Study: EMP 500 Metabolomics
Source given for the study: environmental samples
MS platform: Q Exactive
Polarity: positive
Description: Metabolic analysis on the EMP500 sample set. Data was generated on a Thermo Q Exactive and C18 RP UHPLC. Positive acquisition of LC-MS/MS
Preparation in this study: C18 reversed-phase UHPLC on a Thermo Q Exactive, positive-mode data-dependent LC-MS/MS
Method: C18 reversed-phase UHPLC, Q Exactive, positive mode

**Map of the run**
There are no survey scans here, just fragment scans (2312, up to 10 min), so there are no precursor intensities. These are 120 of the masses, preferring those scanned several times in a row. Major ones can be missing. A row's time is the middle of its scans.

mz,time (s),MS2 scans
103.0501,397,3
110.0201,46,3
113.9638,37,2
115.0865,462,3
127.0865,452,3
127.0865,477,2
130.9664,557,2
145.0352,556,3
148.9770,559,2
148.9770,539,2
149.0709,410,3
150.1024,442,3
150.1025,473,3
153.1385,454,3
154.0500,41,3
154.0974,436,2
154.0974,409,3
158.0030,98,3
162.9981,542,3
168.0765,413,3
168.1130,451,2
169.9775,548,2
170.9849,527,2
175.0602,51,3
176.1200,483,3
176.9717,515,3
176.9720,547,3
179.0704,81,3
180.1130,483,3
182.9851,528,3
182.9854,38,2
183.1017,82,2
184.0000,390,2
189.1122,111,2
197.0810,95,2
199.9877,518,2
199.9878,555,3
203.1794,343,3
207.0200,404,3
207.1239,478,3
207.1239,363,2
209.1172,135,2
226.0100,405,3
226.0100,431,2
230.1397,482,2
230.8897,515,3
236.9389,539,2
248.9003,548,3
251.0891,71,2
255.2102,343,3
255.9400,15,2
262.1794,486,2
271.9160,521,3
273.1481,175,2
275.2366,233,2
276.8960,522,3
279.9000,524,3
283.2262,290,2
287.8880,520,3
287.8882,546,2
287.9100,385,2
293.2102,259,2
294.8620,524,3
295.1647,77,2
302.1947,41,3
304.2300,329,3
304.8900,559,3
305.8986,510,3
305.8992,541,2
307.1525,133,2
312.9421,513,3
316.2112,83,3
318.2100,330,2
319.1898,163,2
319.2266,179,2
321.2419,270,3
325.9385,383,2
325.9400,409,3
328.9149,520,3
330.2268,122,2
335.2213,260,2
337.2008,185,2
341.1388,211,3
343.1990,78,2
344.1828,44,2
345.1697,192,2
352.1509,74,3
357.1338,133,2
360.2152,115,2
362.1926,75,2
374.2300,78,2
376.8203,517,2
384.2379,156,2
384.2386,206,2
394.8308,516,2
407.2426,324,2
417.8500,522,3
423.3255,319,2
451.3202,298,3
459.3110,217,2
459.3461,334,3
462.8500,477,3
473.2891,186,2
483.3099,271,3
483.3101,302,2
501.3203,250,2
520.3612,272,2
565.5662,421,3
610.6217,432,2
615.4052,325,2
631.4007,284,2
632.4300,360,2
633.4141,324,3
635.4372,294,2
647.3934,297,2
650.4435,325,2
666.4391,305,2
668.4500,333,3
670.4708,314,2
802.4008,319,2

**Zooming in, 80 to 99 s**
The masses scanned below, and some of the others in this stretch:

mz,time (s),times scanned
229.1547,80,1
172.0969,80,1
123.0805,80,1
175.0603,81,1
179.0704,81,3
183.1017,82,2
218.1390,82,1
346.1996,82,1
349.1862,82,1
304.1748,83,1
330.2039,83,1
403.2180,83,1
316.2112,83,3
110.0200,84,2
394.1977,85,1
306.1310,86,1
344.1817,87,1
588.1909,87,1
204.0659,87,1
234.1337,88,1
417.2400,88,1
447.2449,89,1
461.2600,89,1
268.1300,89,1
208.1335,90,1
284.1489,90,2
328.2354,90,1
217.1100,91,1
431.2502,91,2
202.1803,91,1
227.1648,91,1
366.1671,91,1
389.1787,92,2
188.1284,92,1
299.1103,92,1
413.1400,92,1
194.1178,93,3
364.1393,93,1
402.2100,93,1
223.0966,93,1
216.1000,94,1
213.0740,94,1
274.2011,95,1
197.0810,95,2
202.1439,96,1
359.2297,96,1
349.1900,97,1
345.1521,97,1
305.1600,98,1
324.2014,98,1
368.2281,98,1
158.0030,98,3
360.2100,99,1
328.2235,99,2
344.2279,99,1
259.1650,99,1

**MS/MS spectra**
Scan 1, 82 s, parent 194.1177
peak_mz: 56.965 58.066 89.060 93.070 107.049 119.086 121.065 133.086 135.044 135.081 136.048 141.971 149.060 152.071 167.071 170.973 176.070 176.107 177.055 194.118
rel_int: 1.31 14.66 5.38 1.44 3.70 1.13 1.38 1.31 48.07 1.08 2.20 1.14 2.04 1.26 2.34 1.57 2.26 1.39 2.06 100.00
C11H16NO2+; most likely C11H16NO2 as [M]+. No structure assigned. Confidence 0.84.
Candidates for C11H16NO2 [M]+, with the chance of each: (4-carboxyphenyl)methyl-trimethylazanium, C[N+](C)(C)Cc1ccc(C(=O)O)cc1, p=0.57; (3-carboxyphenyl)methyl-trimethylazanium, C[N+](C)(C)Cc1cccc(C(=O)O)c1, p=0.06; other, p=0.37
Fragment ions: 194.118: precursor; 149.060: C9H9O2+ loss of C2H7N; 135.044: C8H7O2+ loss of C3H9N; 107.049: C7H7O+ loss of C4H9NO; 58.066: C3H8N+

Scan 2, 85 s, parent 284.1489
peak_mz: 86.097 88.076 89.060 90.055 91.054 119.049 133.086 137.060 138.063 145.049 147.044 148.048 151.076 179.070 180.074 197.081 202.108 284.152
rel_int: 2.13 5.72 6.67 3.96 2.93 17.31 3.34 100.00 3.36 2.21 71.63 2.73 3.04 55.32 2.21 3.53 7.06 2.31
C14H22NO5+; most likely C14H18O5 as [M+NH4]+. No structure assigned. Confidence 0.92.
Candidates for C14H18O5 [M+NH4]+, with the chance of each: COc1cc(C2OC2CO)ccc1OC(=O)C(C)C, p=0.21; other, p=0.79
Fragment ions: 284.152: precursor; 202.108: C9H16NO4+ loss of C5H6O; 179.070: C10H11O3+; 147.044: C9H7O2+; 137.060: C8H9O2+; 119.049: C8H7O+; 89.060: C4H9O2+

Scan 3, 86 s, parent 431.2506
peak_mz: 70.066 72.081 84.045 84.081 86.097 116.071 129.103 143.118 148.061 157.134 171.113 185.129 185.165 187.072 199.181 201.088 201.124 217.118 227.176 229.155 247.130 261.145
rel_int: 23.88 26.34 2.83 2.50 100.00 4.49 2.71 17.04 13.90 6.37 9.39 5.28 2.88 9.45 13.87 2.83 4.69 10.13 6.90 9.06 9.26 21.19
C19H35N4O7+; most likely C19H34N4O7 as [M+H]+. No structure assigned. Confidence 0.87.
Fragment ions: 261.145: C11H21N2O5+; 247.130: C10H19N2O5+; 229.155: C11H21N2O3+; 227.176: C12H23N2O2+; 217.118: C9H17N2O4+; 201.124: C9H17N2O3+; 199.181: C11H23N2O+; 187.072: C7H11N2O4+; 185.129: C9H17N2O2+; 171.113: C8H15N2O2+; 157.134: C8H17N2O+; 148.061: C5H10NO4+; 143.118: C7H15N2O+; 116.071: C5H10NO2+; 86.097: C5H12N+; 72.081: C4H10N+; 70.066: C4H8N+

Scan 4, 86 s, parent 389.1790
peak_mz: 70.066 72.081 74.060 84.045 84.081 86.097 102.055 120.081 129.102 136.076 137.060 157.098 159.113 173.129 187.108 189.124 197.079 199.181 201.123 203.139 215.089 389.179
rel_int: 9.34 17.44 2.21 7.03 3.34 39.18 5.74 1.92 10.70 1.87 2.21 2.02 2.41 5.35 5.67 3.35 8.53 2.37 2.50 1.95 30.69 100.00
Low-mass fragments fit 129.102 C6H13N2O+, 102.055 C4H8NO2+, 86.097 C5H12N+, 84.081 C5H10N+, 84.045 C4H6NO+, 74.060 C3H8NO+, 72.081 C4H10N+, 70.066 C4H8N+. Commonly read as 86.097 (leucine or isoleucine immonium), 84.045 (glutamate or glutamine fragment), 70.066 (proline immonium), though other structures fit. No formula scored well. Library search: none.

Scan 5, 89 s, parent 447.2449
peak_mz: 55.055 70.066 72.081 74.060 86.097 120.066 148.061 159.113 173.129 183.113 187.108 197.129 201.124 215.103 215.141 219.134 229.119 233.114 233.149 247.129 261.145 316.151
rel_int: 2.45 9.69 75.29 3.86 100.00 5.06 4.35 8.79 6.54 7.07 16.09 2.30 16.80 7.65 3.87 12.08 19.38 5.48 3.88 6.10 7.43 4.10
C19H35N4O8+; most likely C19H34N4O8 as [M+H]+. No structure assigned. Confidence 0.81.
Fragment ions: 316.151: C13H22N3O6+; 261.145: C11H21N2O5+; 247.129: C10H19N2O5+; 233.114: C9H17N2O5+; 229.119: C10H17N2O4+; 219.134: C9H19N2O4+; 215.103: C9H15N2O4+; 201.124: C9H17N2O3+; 187.108: C8H15N2O3+; 183.113: C9H15N2O2+; 173.129: C8H17N2O2+; 148.061: C5H10NO4+; 120.066: C4H10NO3+; 86.097: C5H12N+; 72.081: C4H10N+; 70.066: C4H8N+

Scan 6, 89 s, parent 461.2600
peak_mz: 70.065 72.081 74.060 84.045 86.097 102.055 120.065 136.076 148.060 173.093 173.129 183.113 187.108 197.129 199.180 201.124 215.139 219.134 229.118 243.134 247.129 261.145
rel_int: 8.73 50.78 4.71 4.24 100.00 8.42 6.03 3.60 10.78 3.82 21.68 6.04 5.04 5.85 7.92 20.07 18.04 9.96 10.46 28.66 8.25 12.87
C20H37N4O8+; most likely C20H36N4O8 as [M+H]+. No structure assigned. Confidence 0.92.
Fragment ions: 261.145: C11H21N2O5+; 247.129: C10H19N2O5+; 243.134: C11H19N2O4+; 229.118: C10H17N2O4+; 219.134: C9H19N2O4+; 215.139: C10H19N2O3+; 201.124: C9H17N2O3+; 199.180: C11H23N2O+; 197.129: C10H17N2O2+; 187.108: C8H15N2O3+; 183.113: C9H15N2O2+; 173.129: C8H17N2O2+; 148.060: C5H10NO4+; 120.065: C4H10NO3+; 102.055: C4H8NO2+; 86.097: C5H12N+; 84.045: C4H6NO+; 74.060: C3H8NO+; 72.081: C4H10N+; 70.065: C4H8N+

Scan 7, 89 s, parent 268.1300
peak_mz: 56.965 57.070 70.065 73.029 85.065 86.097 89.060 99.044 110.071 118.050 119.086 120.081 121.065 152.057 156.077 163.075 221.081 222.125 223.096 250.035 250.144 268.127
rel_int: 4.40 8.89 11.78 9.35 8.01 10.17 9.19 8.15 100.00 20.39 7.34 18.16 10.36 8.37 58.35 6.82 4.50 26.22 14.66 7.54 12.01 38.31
C12H18N3O4+; most likely C12H17N3O4 as [M+H]+. No structure assigned. Confidence 0.81. Class: Carboxylic acids and derivatives.
Fragment ions: 268.127: precursor; 163.075: C10H11O2+; 156.077: C6H10N3O2+; 121.065: C8H9O+; 120.081: C8H10N+; 119.086: C9H11+; 118.050: C4H8NO3+; 110.071: C5H8N3+; 99.044: C5H7O2+; 89.060: C4H9O2+; 86.097: C5H12N+; 85.065: C5H9O+; 73.029: C3H5O2+; 70.065: C4H8N+; 57.070: C4H9+

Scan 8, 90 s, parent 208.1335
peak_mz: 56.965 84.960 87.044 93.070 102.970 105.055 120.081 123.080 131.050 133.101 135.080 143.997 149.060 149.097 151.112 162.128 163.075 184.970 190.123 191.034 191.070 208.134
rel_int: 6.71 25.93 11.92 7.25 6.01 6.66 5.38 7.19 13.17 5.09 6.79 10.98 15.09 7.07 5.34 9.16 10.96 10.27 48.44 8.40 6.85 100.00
Ion formula C12H18NO2+; adduct and structure open. Confidence 0.99.
Fragment ions: 208.134: precursor; 190.123: C12H16NO+ loss of H2O; 163.075: C10H11O2+ loss of C2H7N; 162.128: C11H16N+ loss of CH2O2; 151.112: C10H15O+ loss of C2H3NO; 149.097: C10H13O+ loss of C2H5NO; 149.060: C9H9O2+ loss of C3H9N; 135.080: C9H11O+ loss of C3H7NO; 131.050: C9H7O+; 123.080: C8H11O+ loss of C4H7NO; 120.081: C8H10N+ loss of C4H8O2; 93.070: C7H9+; 87.044: C4H7O2+

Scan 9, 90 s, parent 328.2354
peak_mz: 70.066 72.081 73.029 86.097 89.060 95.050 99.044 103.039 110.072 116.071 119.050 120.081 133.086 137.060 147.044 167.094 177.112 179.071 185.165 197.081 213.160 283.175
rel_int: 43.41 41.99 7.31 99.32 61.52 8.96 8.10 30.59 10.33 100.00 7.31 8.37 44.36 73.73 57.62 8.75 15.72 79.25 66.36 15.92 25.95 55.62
Low-mass fragments fit 120.081 C8H10N+, 116.071 C5H10NO2+, 103.039 C4H7O3+, 99.044 C5H7O2+, 95.050 C6H7O+, 89.060 C4H9O2+, 86.097 C5H12N+, 73.029 C3H5O2+, 72.081 C4H10N+, 70.066 C4H8N+. Commonly read as 89.060 (polyethylene glycol unit), 86.097 (leucine or isoleucine immonium), 70.066 (proline immonium), though other structures fit. No formula scored well. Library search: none.

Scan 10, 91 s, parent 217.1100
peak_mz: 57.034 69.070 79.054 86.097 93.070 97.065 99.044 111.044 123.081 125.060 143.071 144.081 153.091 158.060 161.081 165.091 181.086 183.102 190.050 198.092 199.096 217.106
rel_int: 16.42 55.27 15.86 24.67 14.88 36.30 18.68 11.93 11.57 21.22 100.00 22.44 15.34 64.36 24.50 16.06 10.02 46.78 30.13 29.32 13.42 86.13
Low-mass fragments fit 144.081 C10H10N+, 123.081 C8H11O+, 97.065 C6H9O+, 93.070 C7H9+, 86.097 C5H12N+, 79.054 C6H7+, 69.070 C5H9+, 57.034 C3H5O+. Commonly read as 86.097 (leucine or isoleucine immonium), though other structures fit. No formula scored well. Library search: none.

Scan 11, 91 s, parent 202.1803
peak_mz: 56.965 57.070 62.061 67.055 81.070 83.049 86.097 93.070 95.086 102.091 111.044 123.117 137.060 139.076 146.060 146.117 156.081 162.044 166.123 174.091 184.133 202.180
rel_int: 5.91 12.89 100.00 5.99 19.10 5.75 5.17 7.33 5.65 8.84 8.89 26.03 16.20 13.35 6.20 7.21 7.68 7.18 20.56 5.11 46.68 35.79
C11H24NO2+; most likely C11H23NO2 as [M+H]+. No structure assigned. Confidence 0.88.
Candidates for C11H23NO2 [M+H]+, with the chance of each: N-(2-hydroxyethyl)nonanamide, CCCCCCCCC(=O)NCCO, p=0.43; 4-Hydroxy-1-(2-hydroxyethyl)-2,2,6,6-tetramethylpiperidine, CC1(C)CC(O)CC(C)(C)N1CCO, p=0.07; N-(2-hydroxyethyl)-7-methyloctanamide, CC(C)CCCCCC(=O)NCCO, p=0.05; other, p=0.45
Fragment ions: 202.180: precursor; 146.117: C7H16NO2+ loss of C4H8; 123.117: C9H15+; 102.091: C5H12NO+; 95.086: C7H11+; 93.070: C7H9+; 86.097: C5H12N+; 83.049: C5H7O+; 81.070: C6H9+; 67.055: C5H7+; 62.061: C2H8NO+; 57.070: C4H9+

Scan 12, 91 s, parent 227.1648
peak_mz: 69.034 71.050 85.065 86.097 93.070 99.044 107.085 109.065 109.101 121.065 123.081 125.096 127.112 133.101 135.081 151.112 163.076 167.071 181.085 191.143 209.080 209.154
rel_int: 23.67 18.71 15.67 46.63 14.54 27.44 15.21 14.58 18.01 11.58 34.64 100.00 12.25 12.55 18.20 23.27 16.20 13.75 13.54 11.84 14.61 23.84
Losses from the precursor: H2O to 209.154. Low-mass fragments fit 151.112 C10H15O+, 125.096 C8H13O+, 123.081 C8H11O+, 109.101 C8H13+, 107.085 C8H11+, 99.044 C5H7O2+, 93.070 C7H9+, 85.065 C5H9O+, 71.050 C4H7O+, 69.034 C4H5O+. No formula scored well. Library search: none.

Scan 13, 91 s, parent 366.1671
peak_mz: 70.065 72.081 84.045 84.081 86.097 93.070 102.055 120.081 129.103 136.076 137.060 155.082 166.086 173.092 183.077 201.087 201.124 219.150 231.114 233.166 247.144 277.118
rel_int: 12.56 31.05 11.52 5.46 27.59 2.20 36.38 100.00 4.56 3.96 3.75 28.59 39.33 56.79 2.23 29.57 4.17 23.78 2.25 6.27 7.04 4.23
[M+H]+ of C17H23N3O6; a weak lead is Glu-Ala-Phe, CC(NC(=O)C(N)CCC(=O)O)C(=O)NC(Cc1ccccc1)C(=O)O or something close to it. Confidence 0.53.
Candidates for C17H23N3O6 [M+H]+, with the chance of each: Glu-Ala-Phe, CC(NC(=O)C(N)CCC(=O)O)C(=O)NC(Cc1ccccc1)C(=O)O, p=0.42; other, p=0.58
Fragment ions: 277.118: C14H17N2O4+ loss of C3H7NO2; 247.144: C14H19N2O2+; 233.166: C14H21N2O+; 219.150: C13H19N2O+; 201.124: C9H17N2O3+; 201.087: C8H13N2O4+; 173.092: C7H13N2O3+; 166.086: C9H12NO2+; 155.082: C7H11N2O2+; 129.103: C6H13N2O+; 120.081: C8H10N+; 102.055: C4H8NO2+; 86.097: C5H12N+; 84.081: C5H10N+; 84.045: C4H6NO+; 72.081: C4H10N+; 70.065: C4H8N+

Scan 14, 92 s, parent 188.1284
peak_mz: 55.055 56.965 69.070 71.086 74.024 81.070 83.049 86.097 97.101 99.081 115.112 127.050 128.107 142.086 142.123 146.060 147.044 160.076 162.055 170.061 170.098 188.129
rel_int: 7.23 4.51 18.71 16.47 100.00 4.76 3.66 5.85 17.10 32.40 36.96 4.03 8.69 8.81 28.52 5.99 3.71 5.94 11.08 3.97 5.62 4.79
[M+H]+ of C9H17NO3; best candidate, uncertain: 2-amino-4-oxononanoic acid, CCCCCC(=O)CC(N)C(=O)O. Confidence 0.67.
Candidates for C9H17NO3 [M+H]+, with the chance of each: 2-amino-4-oxononanoic acid, CCCCCC(=O)CC(N)C(=O)O, p=0.67; other, p=0.33
Fragment ions: 188.129: precursor; 142.123: C8H16NO+ loss of CH2O2; 142.086: C7H12NO2+ loss of C2H6O; 128.107: C7H14NO+ loss of C2H4O2; 115.112: C7H15O+ loss of C2H3NO2; 99.081: C6H11O+ loss of C3H7NO2; 97.101: C7H13+ loss of C2H5NO3; 86.097: C5H12N+; 81.070: C6H9+; 74.024: C2H4NO2+; 71.086: C5H11+; 69.070: C5H9+; 55.055: C4H7+

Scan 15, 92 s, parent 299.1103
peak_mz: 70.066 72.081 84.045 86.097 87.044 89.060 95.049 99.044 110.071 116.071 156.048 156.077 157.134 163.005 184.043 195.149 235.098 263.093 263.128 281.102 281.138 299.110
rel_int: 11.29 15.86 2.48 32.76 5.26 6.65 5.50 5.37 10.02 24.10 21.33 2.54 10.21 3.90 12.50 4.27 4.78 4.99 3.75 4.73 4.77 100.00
Low-mass fragments fit 116.071 C5H10NO2+, 99.044 C5H7O2+, 95.049 C6H7O+, 89.060 C4H9O2+, 87.044 C4H7O2+, 86.097 C5H12N+, 84.045 C4H6NO+, 72.081 C4H10N+, 70.066 C4H8N+. Commonly read as 89.060 (polyethylene glycol unit), 86.097 (leucine or isoleucine immonium), 70.066 (proline immonium), though other structures fit. No formula scored well. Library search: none.

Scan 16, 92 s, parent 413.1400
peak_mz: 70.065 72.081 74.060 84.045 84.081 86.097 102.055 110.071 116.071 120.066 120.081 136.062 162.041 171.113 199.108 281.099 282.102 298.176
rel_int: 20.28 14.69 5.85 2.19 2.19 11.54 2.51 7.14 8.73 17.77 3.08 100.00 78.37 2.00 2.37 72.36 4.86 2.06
Formula C15H20N6O8, ion [M+H]+. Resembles N6-Threonylcarbamoyladenosine (CC(O)C(NC(=O)Nc1ncnc2c1ncn2C1OC(CO)C(O)C1O)C(=O)O) but not peak for peak; possibly an isomer.
Fragment ions: 281.099: C10H13N6O4+; 162.041: C6H4N5O+; 136.062: C5H6N5+; 120.066: C4H10NO3+; 102.055: C4H8NO2+; 74.060: C3H8NO+

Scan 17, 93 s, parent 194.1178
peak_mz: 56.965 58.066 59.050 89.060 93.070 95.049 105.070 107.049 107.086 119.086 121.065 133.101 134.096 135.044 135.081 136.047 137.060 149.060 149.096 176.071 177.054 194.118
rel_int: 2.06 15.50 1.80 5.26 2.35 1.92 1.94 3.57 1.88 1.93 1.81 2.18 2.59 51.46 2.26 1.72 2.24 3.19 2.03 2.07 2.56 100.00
Ion formula C11H16NO2+; adduct and structure open. Confidence 0.98.
Fragment ions: 194.118: precursor; 149.060: C9H9O2+ loss of C2H7N; 137.060: C8H9O2+ loss of C3H7N; 135.081: C9H11O+ loss of C2H5NO; 135.044: C8H7O2+ loss of C3H9N; 134.096: C9H12N+ loss of C2H4O2; 107.049: C7H7O+ loss of C4H9NO; 93.070: C7H9+; 58.066: C3H8N+

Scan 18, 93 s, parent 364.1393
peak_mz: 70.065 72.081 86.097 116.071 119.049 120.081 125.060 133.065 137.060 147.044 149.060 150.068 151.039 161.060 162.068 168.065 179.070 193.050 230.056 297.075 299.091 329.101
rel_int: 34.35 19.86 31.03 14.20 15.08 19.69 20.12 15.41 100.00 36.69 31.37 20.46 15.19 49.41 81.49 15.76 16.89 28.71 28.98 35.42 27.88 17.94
Ion formula C18H22NO7+; adduct and structure open. Confidence 0.99.
Fragment ions: 329.101: C18H17O6+ loss of H2O + NH3; 299.091: C17H15O5+; 297.075: C17H13O5+; 230.056: C13H10O4+•; 193.050: C10H9O4+; 179.070: C10H11O3+; 168.065: C8H10NO3+; 162.068: C10H10O2+•; 161.060: C10H9O2+; 151.039: C8H7O3+; 150.068: C9H10O2+•; 149.060: C9H9O2+; 147.044: C9H7O2+; 137.060: C8H9O2+; 133.065: C9H9O+; 125.060: C7H9O2+; 119.049: C8H7O+

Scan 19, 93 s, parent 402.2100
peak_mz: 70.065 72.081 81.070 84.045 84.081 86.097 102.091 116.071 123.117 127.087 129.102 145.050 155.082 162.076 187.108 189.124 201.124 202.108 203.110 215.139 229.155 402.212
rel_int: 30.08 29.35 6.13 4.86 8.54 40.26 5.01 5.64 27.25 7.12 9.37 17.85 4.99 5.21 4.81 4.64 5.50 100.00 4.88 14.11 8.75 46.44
Best ion formula, uncertain: C19H32NO8+. This scan alone may not settle the call. Confidence 0.51.
Fragment ions: 402.212: precursor; 202.108: C9H16NO4+; 162.076: C6H12NO4+; 145.050: C6H9O4+; 123.117: C9H15+; 116.071: C5H10NO2+; 102.091: C5H12NO+; 86.097: C5H12N+; 84.081: C5H10N+; 84.045: C4H6NO+; 81.070: C6H9+; 72.081: C4H10N+; 70.065: C4H8N+

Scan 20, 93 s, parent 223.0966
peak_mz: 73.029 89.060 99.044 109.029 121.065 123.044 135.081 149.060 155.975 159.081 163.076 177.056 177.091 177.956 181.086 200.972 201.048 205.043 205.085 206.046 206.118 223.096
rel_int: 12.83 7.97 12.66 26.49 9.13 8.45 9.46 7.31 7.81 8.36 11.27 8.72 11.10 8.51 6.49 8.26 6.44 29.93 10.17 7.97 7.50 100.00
Losses from the precursor: CH2O2 to 177.091, C2H6O to 177.056, C2H4O2 to 163.076, CH2O2 + H2O to 159.081. Low-mass fragments fit 135.081 C9H11O+, 123.044 C7H7O2+, 121.065 C8H9O+, 109.029 C6H5O2+, 99.044 C5H7O2+, 89.060 C4H9O2+, 73.029 C3H5O2+. Commonly read as 89.060 (polyethylene glycol unit), though other structures fit. No formula scored well. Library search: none.

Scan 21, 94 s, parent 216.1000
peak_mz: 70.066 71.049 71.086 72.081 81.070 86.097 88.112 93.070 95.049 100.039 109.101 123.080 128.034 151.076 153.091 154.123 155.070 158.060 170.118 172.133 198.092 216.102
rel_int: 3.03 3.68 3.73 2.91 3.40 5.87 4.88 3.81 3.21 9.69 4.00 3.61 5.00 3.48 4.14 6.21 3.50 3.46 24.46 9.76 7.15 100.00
Low-mass fragments fit 109.101 C8H13+, 100.039 C4H6NO2+, 95.049 C6H7O+, 93.070 C7H9+, 88.112 C5H14N+, 86.097 C5H12N+, 81.070 C6H9+, 72.081 C4H10N+, 71.086 C5H11+, 71.049 C4H7O+, 70.066 C4H8N+. Commonly read as 86.097 (leucine or isoleucine immonium), though other structures fit. No formula scored well. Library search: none.

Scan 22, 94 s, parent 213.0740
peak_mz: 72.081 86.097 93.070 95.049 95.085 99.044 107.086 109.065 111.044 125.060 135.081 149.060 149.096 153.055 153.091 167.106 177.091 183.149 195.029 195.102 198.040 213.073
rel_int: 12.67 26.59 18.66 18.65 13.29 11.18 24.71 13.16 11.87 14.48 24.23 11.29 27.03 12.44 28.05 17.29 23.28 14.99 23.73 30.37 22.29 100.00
Low-mass fragments fit 135.081 C9H11O+, 111.044 C6H7O2+, 107.086 C8H11+, 99.044 C5H7O2+, 95.085 C7H11+, 93.070 C7H9+. No formula scored well. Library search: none.

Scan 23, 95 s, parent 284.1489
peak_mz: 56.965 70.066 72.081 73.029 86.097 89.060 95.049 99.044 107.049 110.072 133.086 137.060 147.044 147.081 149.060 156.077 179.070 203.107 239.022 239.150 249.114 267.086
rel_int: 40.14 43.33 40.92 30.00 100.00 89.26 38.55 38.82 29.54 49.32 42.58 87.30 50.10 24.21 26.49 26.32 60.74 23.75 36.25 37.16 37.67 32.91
Best ion formula, uncertain: C14H22NO5+. Confidence 0.82.
Fragment ions: 203.107: C13H15O2+; 179.070: C10H11O3+; 149.060: C9H9O2+; 147.081: C10H11O+; 147.044: C9H7O2+; 137.060: C8H9O2+; 107.049: C7H7O+; 99.044: C5H7O2+; 95.049: C6H7O+; 89.060: C4H9O2+; 86.097: C5H12N+; 73.029: C3H5O2+; 72.081: C4H10N+; 70.066: C4H8N+

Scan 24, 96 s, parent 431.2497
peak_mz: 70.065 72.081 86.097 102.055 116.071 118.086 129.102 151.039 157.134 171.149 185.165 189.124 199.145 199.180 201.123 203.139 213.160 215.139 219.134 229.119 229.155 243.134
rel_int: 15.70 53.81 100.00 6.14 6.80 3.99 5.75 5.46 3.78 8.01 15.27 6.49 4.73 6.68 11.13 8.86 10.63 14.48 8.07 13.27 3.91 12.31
[M+H]+ of C19H34N4O7; a weak lead is CCC(C)C(N)C(=O)NC(C)C(=O)NC(C(=O)NC(CCC(=O)O)C(=O)O)C(C)C or something close to it. Confidence 0.51.
Fragment ions: 243.134: C11H19N2O4+; 229.119: C10H17N2O4+; 219.134: C9H19N2O4+; 215.139: C10H19N2O3+; 213.160: C11H21N2O2+; 203.139: C9H19N2O3+; 201.123: C9H17N2O3+; 199.180: C11H23N2O+; 199.145: C10H19N2O2+; 189.124: C8H17N2O3+; 185.165: C10H21N2O+; 171.149: C9H19N2O+; 151.039: C8H7O3+; 129.102: C6H13N2O+; 116.071: C5H10NO2+; 102.055: C4H8NO2+; 86.097: C5H12N+; 72.081: C4H10N+; 70.065: C4H8N+

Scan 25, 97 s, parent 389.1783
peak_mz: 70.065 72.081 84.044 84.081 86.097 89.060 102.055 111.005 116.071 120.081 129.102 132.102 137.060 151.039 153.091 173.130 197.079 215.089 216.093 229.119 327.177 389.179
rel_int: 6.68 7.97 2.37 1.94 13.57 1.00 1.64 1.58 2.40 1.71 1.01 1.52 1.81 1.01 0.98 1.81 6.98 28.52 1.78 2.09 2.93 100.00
Low-mass fragments fit 132.102 C6H14NO2+, 120.081 C8H10N+, 116.071 C5H10NO2+, 102.055 C4H8NO2+, 86.097 C5H12N+, 84.081 C5H10N+, 84.044 C4H6NO+, 72.081 C4H10N+, 70.065 C4H8N+. Commonly read as 86.097 (leucine or isoleucine immonium), 70.065 (proline immonium), though other structures fit. No formula scored well. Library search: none.

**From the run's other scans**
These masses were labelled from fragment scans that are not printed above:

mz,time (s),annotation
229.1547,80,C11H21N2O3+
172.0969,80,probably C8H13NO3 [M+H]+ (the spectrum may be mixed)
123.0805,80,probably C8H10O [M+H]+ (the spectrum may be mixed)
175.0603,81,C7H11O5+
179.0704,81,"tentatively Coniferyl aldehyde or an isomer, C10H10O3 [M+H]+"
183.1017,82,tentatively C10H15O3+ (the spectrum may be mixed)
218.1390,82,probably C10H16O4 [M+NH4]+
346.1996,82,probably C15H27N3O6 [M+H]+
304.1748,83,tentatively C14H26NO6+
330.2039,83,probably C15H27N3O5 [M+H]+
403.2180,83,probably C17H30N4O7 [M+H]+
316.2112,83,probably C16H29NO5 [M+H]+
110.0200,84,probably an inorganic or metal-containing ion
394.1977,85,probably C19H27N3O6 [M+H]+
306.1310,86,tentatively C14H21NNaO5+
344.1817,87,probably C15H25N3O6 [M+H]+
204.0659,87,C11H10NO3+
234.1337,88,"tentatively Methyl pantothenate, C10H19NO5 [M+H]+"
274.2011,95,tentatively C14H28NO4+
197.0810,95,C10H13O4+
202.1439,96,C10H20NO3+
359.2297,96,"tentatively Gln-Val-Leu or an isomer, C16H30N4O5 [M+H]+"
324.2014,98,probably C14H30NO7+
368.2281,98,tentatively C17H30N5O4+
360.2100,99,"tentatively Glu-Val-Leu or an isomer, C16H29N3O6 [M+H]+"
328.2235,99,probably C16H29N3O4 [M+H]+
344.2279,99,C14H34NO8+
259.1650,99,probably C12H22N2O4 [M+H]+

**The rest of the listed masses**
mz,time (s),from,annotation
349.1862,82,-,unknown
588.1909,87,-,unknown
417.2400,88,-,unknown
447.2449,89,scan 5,probably C19H34N4O8 [M+H]+
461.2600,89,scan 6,probably C20H36N4O8 [M+H]+
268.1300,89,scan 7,probably C12H17N3O4 [M+H]+
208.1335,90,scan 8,C12H18NO2+
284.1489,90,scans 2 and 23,probably C14H18O5 [M+NH4]+
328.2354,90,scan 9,unknown
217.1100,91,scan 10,unknown
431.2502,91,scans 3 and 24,"tentatively CCC(C)C(N)C(=O)NC(C)C(=O)NC(C(=O)NC(CCC(=O)O)C(=O)O)C(C)C or an isomer, C19H34N4O7 [M+H]+"
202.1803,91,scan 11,probably C11H23NO2 [M+H]+
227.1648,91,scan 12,unknown
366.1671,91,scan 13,"tentatively Glu-Ala-Phe or an isomer, C17H23N3O6 [M+H]+"
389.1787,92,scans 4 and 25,unknown
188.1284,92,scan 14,"tentatively 2-amino-4-oxononanoic acid, C9H17NO3 [M+H]+"
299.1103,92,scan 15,unknown
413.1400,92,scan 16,"tentatively N6-Threonylcarbamoyladenosine or an isomer, C15H20N6O8 [M+H]+"
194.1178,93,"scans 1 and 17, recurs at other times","probably C11H16NO2 [M]+ (perhaps background, or a peak's tail)"
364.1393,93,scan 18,C18H22NO7+
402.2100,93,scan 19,tentatively C19H32NO8+
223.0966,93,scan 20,unknown
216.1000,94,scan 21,unknown
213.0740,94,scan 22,unknown
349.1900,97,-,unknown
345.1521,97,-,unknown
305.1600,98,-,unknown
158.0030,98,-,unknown